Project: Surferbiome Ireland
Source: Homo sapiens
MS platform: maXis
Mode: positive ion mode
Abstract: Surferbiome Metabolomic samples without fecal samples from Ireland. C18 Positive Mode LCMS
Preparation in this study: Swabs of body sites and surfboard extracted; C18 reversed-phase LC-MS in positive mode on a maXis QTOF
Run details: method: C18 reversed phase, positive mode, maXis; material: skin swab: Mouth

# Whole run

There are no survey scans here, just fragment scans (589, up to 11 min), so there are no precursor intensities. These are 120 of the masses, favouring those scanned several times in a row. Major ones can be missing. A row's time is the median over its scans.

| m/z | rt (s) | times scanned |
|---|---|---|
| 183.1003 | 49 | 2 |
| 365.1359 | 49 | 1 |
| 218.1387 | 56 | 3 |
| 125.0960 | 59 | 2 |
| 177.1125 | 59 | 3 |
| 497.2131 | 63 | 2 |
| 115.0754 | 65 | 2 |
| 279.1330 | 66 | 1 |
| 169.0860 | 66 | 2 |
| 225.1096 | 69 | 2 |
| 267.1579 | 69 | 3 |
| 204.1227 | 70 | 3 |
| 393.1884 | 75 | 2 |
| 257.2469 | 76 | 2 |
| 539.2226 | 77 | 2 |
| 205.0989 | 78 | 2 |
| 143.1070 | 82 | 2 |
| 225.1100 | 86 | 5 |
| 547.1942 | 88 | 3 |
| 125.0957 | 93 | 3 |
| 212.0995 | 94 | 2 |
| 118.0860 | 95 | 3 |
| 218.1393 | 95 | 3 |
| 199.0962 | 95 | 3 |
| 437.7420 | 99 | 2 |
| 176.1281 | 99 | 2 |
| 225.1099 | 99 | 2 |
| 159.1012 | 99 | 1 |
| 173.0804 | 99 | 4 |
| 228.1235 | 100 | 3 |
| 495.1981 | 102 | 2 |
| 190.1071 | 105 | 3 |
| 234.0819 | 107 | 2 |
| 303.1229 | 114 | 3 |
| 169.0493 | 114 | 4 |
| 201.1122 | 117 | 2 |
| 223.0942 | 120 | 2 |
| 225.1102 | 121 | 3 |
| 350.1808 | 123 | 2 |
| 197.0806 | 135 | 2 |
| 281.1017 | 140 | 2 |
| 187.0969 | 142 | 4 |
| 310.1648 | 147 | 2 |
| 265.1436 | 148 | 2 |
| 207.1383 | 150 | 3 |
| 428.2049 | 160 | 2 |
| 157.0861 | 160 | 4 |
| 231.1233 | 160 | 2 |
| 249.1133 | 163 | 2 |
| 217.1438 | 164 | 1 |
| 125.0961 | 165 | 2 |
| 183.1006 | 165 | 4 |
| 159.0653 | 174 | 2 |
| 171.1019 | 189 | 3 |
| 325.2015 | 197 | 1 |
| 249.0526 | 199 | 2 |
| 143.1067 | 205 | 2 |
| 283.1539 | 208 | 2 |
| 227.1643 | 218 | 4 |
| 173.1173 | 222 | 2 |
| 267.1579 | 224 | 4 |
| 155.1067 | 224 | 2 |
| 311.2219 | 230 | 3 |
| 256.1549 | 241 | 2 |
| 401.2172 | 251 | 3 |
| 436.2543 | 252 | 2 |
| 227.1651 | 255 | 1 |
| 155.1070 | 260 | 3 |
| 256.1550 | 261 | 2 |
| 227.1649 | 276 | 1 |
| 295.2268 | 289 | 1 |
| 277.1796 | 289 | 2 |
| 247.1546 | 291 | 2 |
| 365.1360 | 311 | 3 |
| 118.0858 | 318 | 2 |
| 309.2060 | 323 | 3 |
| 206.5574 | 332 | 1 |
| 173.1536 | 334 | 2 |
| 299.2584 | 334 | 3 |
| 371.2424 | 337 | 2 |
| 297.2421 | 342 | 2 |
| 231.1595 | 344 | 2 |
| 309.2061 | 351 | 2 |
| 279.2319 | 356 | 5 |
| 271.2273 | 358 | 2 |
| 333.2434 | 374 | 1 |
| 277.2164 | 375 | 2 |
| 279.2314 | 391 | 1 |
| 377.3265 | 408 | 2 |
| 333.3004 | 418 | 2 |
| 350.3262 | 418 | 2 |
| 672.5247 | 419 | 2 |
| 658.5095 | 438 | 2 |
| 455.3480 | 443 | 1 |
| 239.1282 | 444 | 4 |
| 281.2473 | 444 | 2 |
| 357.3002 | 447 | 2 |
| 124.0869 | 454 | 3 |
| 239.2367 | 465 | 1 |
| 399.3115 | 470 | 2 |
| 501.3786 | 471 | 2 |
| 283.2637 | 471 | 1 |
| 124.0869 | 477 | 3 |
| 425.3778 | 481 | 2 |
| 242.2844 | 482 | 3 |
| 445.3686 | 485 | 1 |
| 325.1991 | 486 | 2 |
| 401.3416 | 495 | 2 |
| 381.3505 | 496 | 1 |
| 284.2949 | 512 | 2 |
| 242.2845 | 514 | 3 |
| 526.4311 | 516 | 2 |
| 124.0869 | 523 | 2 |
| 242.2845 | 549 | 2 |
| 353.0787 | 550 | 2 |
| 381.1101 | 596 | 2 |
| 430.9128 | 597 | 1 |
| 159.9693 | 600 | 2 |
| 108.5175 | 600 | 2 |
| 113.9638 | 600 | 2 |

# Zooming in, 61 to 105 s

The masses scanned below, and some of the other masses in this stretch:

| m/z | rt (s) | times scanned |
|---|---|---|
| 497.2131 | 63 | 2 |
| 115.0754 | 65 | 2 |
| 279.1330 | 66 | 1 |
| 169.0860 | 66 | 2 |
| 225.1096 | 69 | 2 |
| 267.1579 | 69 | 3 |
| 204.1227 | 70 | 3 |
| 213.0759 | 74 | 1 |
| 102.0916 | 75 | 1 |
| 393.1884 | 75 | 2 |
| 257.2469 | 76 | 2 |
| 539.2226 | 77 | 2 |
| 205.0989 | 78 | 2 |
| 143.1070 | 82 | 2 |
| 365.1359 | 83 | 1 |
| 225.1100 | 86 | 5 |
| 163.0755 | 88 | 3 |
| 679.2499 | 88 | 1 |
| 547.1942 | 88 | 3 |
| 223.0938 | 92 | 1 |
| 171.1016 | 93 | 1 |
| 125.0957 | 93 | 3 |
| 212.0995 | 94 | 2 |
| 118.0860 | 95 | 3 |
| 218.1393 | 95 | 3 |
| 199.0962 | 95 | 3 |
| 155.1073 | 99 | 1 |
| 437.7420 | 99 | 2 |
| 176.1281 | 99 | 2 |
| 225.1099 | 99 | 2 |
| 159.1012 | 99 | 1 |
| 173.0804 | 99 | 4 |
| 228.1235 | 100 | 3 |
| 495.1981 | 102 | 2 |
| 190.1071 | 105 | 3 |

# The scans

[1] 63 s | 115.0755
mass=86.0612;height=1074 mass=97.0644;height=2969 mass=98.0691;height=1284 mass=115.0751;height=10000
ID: Ion C6H11O2+, likely [M+H]+ of C6H10O2; structure open. (p = 0.93).
Chance of each structure for C6H10O2 [M+H]+: Gamma-Caprolactone, CCC1CCC(=O)O1 0.34 | something else 0.66
Fragment ions: m/z 97.0644 C6H9O+ (loss of H2O) | m/z 115.0751 precursor

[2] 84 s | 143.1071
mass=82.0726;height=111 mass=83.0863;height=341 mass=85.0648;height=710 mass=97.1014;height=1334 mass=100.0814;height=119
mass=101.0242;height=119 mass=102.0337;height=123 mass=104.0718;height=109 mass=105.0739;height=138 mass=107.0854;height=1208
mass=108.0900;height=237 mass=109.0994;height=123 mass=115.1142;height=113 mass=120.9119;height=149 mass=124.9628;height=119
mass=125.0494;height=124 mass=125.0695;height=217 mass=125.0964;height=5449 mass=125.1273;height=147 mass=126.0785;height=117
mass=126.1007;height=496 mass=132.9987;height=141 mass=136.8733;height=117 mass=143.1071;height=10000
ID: Ion C8H15O2+, likely [M+H]+ of C8H14O2; structure open. (p = 0.93).
Chance of each structure for C8H14O2 [M+H]+: CCCC1CCCC(=O)O1 0.21 | 2-hydroxy-2,5,5-trimethylcyclopentan-1-one, CC1(C)CCC(C)(O)C1=O 0.04 | gamma-Octanolactone, CCCCC1CCC(=O)O1 0.03 | 3,6-Octanedione, CCC(=O)CCC(=O)CC 0.03 | something else 0.69
Fragment ions: m/z 83.0863 C6H11+ (loss of C2H4O2) | m/z 85.0648 C5H9O+ (loss of C3H6O) | m/z 97.1014 C7H13+ (loss of CH2O2) | m/z 107.0854 C8H11+ (loss of 2 H2O) | m/z 125.0964 C8H13O+ (loss of H2O) | m/z 143.1071 precursor

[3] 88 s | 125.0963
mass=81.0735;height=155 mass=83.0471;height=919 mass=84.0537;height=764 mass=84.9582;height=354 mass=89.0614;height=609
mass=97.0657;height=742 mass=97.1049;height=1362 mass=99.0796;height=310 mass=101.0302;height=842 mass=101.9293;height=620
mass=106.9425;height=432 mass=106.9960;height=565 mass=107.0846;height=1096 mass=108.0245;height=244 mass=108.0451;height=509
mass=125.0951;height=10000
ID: The ion is C8H13O+.

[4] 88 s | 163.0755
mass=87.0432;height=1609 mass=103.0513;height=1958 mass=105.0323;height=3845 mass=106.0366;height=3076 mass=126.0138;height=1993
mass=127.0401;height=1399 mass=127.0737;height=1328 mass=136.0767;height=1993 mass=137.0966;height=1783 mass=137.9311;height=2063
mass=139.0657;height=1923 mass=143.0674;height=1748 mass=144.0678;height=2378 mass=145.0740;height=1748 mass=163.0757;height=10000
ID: Ion C10H11O2+, likely [M+H]+ of C10H10O2; structure open.

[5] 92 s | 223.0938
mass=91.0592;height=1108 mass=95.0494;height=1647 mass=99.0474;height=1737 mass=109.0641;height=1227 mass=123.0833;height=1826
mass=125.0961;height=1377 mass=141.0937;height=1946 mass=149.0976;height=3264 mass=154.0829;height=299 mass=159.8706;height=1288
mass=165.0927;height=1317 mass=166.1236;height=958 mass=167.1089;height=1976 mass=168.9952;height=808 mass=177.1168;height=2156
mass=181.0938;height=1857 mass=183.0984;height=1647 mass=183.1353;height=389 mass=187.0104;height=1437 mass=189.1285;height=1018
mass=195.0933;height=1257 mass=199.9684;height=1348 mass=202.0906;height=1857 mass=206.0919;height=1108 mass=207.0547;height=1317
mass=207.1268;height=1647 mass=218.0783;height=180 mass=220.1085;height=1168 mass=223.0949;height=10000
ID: Tentative composition C10H16NaO4+. The call may need more than this one scan.

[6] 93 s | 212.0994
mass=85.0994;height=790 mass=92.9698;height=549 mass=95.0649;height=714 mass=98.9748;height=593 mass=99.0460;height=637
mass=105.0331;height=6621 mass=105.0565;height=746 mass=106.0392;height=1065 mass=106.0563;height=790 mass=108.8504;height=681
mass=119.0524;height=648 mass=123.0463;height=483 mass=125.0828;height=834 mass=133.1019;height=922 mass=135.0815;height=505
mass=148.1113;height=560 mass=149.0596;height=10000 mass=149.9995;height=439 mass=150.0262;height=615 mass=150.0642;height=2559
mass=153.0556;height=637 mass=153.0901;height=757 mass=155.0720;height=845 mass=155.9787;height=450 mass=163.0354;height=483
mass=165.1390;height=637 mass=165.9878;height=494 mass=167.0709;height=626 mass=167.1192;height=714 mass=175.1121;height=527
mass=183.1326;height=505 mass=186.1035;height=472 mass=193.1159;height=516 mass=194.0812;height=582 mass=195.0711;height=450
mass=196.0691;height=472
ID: Low-mass fragments fit 135.0815 C9H11O+, 133.1019 C10H13+.

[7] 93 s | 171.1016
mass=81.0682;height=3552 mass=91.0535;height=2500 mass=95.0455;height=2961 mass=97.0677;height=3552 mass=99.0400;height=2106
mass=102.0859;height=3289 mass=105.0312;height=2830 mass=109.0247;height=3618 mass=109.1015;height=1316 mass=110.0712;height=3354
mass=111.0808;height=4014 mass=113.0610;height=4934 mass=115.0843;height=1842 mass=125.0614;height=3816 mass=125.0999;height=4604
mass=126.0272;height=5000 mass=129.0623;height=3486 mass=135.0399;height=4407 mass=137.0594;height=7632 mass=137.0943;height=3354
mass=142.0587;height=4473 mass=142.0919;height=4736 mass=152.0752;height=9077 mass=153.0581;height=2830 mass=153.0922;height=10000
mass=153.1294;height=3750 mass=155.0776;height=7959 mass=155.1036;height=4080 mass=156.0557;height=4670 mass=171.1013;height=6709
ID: Tentative composition C9H15O3+. A better scan would help confirm this. Some main peaks are unassigned, so the spectrum may be mixed.

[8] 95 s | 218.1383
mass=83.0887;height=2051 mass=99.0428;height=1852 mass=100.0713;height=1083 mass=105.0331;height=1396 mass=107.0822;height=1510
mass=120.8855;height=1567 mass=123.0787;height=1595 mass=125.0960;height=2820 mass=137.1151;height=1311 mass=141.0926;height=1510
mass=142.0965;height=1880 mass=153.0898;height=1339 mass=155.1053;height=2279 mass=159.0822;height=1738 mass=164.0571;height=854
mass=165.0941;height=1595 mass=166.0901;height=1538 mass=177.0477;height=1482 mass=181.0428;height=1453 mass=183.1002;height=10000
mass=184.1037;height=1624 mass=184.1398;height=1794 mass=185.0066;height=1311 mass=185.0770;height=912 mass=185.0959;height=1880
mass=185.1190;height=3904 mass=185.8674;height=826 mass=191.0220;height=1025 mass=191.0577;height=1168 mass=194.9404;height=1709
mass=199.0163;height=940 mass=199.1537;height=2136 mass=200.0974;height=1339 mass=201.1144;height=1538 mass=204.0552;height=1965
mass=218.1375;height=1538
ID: The ion is C10H20NO4+. A better scan would help confirm this. Some main peaks are unassigned, so the spectrum may be mixed.

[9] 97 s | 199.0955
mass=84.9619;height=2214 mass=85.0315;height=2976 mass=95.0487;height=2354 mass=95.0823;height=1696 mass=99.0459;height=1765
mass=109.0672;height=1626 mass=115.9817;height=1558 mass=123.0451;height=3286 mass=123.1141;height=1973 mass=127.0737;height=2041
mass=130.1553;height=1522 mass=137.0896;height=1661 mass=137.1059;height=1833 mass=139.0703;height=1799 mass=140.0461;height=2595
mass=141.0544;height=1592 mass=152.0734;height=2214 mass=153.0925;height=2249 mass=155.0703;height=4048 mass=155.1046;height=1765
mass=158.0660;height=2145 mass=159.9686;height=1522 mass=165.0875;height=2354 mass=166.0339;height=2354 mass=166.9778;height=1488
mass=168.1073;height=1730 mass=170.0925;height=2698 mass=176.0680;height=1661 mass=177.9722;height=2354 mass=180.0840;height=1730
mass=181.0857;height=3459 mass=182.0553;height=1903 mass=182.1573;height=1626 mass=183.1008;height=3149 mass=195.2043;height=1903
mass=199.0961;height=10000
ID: The ion is C10H15O4+. A better scan would help confirm this. Some main peaks are unassigned, so the spectrum may be mixed.

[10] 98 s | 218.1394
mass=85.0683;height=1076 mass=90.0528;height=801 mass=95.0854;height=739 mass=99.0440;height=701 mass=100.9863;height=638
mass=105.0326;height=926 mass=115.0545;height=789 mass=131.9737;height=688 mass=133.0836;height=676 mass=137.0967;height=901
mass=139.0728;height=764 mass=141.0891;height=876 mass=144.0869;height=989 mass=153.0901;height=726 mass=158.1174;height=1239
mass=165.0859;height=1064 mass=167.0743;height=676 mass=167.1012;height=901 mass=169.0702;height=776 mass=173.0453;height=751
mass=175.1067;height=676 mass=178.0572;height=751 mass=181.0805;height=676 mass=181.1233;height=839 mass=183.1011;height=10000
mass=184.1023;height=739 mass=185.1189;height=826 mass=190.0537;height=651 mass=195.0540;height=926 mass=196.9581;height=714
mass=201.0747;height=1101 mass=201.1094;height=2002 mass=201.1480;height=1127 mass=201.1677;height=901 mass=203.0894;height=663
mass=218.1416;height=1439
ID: The ion is C10H20NO4+. (p = 1.00).
Fragment ions: m/z 95.0854 C7H11+ | m/z 99.0440 C5H7O2+ | m/z 100.9863 C3HO4+ | m/z 105.0326 C7H5O+ | m/z 115.0545 C9H7+ | m/z 137.0967 C9H13O+ | m/z 153.0901 C9H13O2+ | m/z 158.1174 C8H16NO2+ (loss of C2H4O2) | m/z 183.1011 C10H15O3+ (loss of H2O + NH3)

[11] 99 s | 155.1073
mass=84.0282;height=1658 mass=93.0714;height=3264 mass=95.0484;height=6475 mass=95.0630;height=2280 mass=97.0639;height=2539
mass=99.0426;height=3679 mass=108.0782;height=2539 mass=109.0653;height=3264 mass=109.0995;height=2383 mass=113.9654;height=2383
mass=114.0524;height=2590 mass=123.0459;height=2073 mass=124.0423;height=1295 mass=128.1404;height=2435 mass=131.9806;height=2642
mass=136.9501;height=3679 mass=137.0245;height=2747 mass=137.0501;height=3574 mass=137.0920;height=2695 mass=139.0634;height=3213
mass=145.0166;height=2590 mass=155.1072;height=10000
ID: Ion C9H15O2+, likely [M+H]+ of C9H14O2; structure open.

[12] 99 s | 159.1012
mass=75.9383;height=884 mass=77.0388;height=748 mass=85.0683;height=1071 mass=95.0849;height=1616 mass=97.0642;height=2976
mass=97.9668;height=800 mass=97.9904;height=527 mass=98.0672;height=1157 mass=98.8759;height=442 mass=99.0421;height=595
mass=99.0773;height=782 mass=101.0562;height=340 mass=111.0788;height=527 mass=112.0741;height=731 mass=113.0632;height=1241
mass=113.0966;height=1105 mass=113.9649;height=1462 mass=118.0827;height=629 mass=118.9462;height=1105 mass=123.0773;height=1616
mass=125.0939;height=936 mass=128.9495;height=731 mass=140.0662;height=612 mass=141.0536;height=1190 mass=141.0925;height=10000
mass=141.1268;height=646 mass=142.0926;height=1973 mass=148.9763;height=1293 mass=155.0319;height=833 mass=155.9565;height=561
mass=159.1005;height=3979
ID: Tentative composition C8H15O3+.

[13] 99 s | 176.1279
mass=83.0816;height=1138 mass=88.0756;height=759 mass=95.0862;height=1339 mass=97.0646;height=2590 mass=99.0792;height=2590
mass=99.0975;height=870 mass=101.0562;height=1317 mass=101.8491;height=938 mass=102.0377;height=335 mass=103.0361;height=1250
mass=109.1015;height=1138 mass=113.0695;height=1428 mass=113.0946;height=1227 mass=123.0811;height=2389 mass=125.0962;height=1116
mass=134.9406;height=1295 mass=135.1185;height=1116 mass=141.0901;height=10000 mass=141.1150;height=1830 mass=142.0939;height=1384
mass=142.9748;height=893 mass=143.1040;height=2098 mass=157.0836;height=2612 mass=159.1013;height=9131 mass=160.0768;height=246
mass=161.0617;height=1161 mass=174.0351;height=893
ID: Ion C8H18NO3+, likely [M+H]+ of C8H17NO3; structure open. (p = 0.82).
Fragment ions: m/z 88.0756 C4H10NO+ (loss of C4H8O2) | m/z 95.0862 C7H11+ | m/z 97.0646 C6H9O+ | m/z 123.0811 C8H11O+ (loss of 2 H2O + NH3) | m/z 141.0901 C8H13O2+ (loss of H2O + NH3) | m/z 159.1013 C8H15O3+ (loss of NH3)

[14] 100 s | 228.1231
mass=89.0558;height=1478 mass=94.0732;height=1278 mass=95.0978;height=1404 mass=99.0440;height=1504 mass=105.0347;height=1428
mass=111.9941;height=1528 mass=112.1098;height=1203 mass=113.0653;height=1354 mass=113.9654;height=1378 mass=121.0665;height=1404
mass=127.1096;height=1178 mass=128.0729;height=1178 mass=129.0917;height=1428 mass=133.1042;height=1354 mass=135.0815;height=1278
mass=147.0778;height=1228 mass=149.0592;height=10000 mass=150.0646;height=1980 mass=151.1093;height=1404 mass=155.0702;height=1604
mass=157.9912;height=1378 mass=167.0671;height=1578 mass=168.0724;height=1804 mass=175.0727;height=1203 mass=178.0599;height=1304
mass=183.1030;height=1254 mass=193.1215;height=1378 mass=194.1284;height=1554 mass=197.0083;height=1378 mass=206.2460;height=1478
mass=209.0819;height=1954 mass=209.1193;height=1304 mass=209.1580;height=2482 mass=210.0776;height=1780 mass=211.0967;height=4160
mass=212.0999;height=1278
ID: The ion is C11H18NO4+. Some main peaks are unassigned, so the spectrum may be mixed.

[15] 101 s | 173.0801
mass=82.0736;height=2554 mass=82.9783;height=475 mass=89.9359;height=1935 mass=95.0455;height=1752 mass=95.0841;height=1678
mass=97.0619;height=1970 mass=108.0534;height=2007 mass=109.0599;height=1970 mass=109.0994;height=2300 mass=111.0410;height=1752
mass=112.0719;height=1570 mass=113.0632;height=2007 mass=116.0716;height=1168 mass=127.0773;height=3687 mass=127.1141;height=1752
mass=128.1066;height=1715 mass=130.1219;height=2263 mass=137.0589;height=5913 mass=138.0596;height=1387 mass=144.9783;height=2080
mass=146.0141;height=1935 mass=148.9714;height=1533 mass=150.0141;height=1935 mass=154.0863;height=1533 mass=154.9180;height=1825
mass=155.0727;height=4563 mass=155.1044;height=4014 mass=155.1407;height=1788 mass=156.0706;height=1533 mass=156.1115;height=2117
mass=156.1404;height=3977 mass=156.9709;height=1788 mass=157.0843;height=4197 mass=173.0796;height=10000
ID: The ion is C8H13O4+. A better scan would help confirm this. Some main peaks are unassigned, so the spectrum may be mixed.

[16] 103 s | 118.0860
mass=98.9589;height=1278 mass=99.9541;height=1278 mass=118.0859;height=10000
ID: Tentative composition C5H12NO2+.

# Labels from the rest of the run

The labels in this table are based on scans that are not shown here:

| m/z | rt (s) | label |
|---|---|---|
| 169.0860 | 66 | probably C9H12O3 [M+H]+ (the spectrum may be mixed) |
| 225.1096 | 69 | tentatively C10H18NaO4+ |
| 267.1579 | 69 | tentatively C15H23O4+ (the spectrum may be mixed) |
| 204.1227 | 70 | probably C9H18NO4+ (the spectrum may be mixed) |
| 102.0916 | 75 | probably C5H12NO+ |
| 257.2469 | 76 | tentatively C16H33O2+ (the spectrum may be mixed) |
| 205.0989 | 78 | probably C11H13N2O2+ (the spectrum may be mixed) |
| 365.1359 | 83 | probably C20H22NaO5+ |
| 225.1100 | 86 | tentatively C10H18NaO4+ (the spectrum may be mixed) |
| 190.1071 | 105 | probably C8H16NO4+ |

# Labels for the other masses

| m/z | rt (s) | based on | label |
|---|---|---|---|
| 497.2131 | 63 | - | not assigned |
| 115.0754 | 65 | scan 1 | probably C6H10O2 [M+H]+ |
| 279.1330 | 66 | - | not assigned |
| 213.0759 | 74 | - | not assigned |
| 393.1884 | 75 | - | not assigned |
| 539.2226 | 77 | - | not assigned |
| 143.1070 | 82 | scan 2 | probably C8H14O2 [M+H]+ |
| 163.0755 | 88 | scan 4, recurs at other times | probably C10H10O2 [M+H]+ (perhaps background, or a peak's tail) |
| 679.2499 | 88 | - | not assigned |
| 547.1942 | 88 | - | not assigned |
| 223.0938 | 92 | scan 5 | tentatively C10H16NaO4+ |
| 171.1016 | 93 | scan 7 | tentatively C9H15O3+ (the spectrum may be mixed) |
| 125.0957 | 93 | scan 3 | probably C8H13O+ |
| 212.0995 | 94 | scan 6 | not assigned |
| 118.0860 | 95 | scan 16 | tentatively C5H12NO2+ |
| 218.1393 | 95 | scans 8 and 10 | probably C10H20NO4+ (the spectrum may be mixed) |
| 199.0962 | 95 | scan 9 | probably C10H15O4+ (the spectrum may be mixed) |
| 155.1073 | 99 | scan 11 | probably C9H14O2 [M+H]+ |
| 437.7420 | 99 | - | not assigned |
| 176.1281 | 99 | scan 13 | probably C8H17NO3 [M+H]+ |
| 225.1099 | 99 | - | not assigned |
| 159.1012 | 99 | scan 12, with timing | probably [M+H-NH3]+ of the molecule that gives 176.1281 (C8H17NO3) |
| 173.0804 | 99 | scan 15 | probably C8H13O4+ (the spectrum may be mixed) |
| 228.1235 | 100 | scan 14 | probably C11H18NO4+ (the spectrum may be mixed) |
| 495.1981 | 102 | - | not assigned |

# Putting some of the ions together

- At 99 s, 2 masses probably come from one molecule, C8H17NO3: 176.1281 [M+H]+ and 159.1012 [M+H-NH3]+.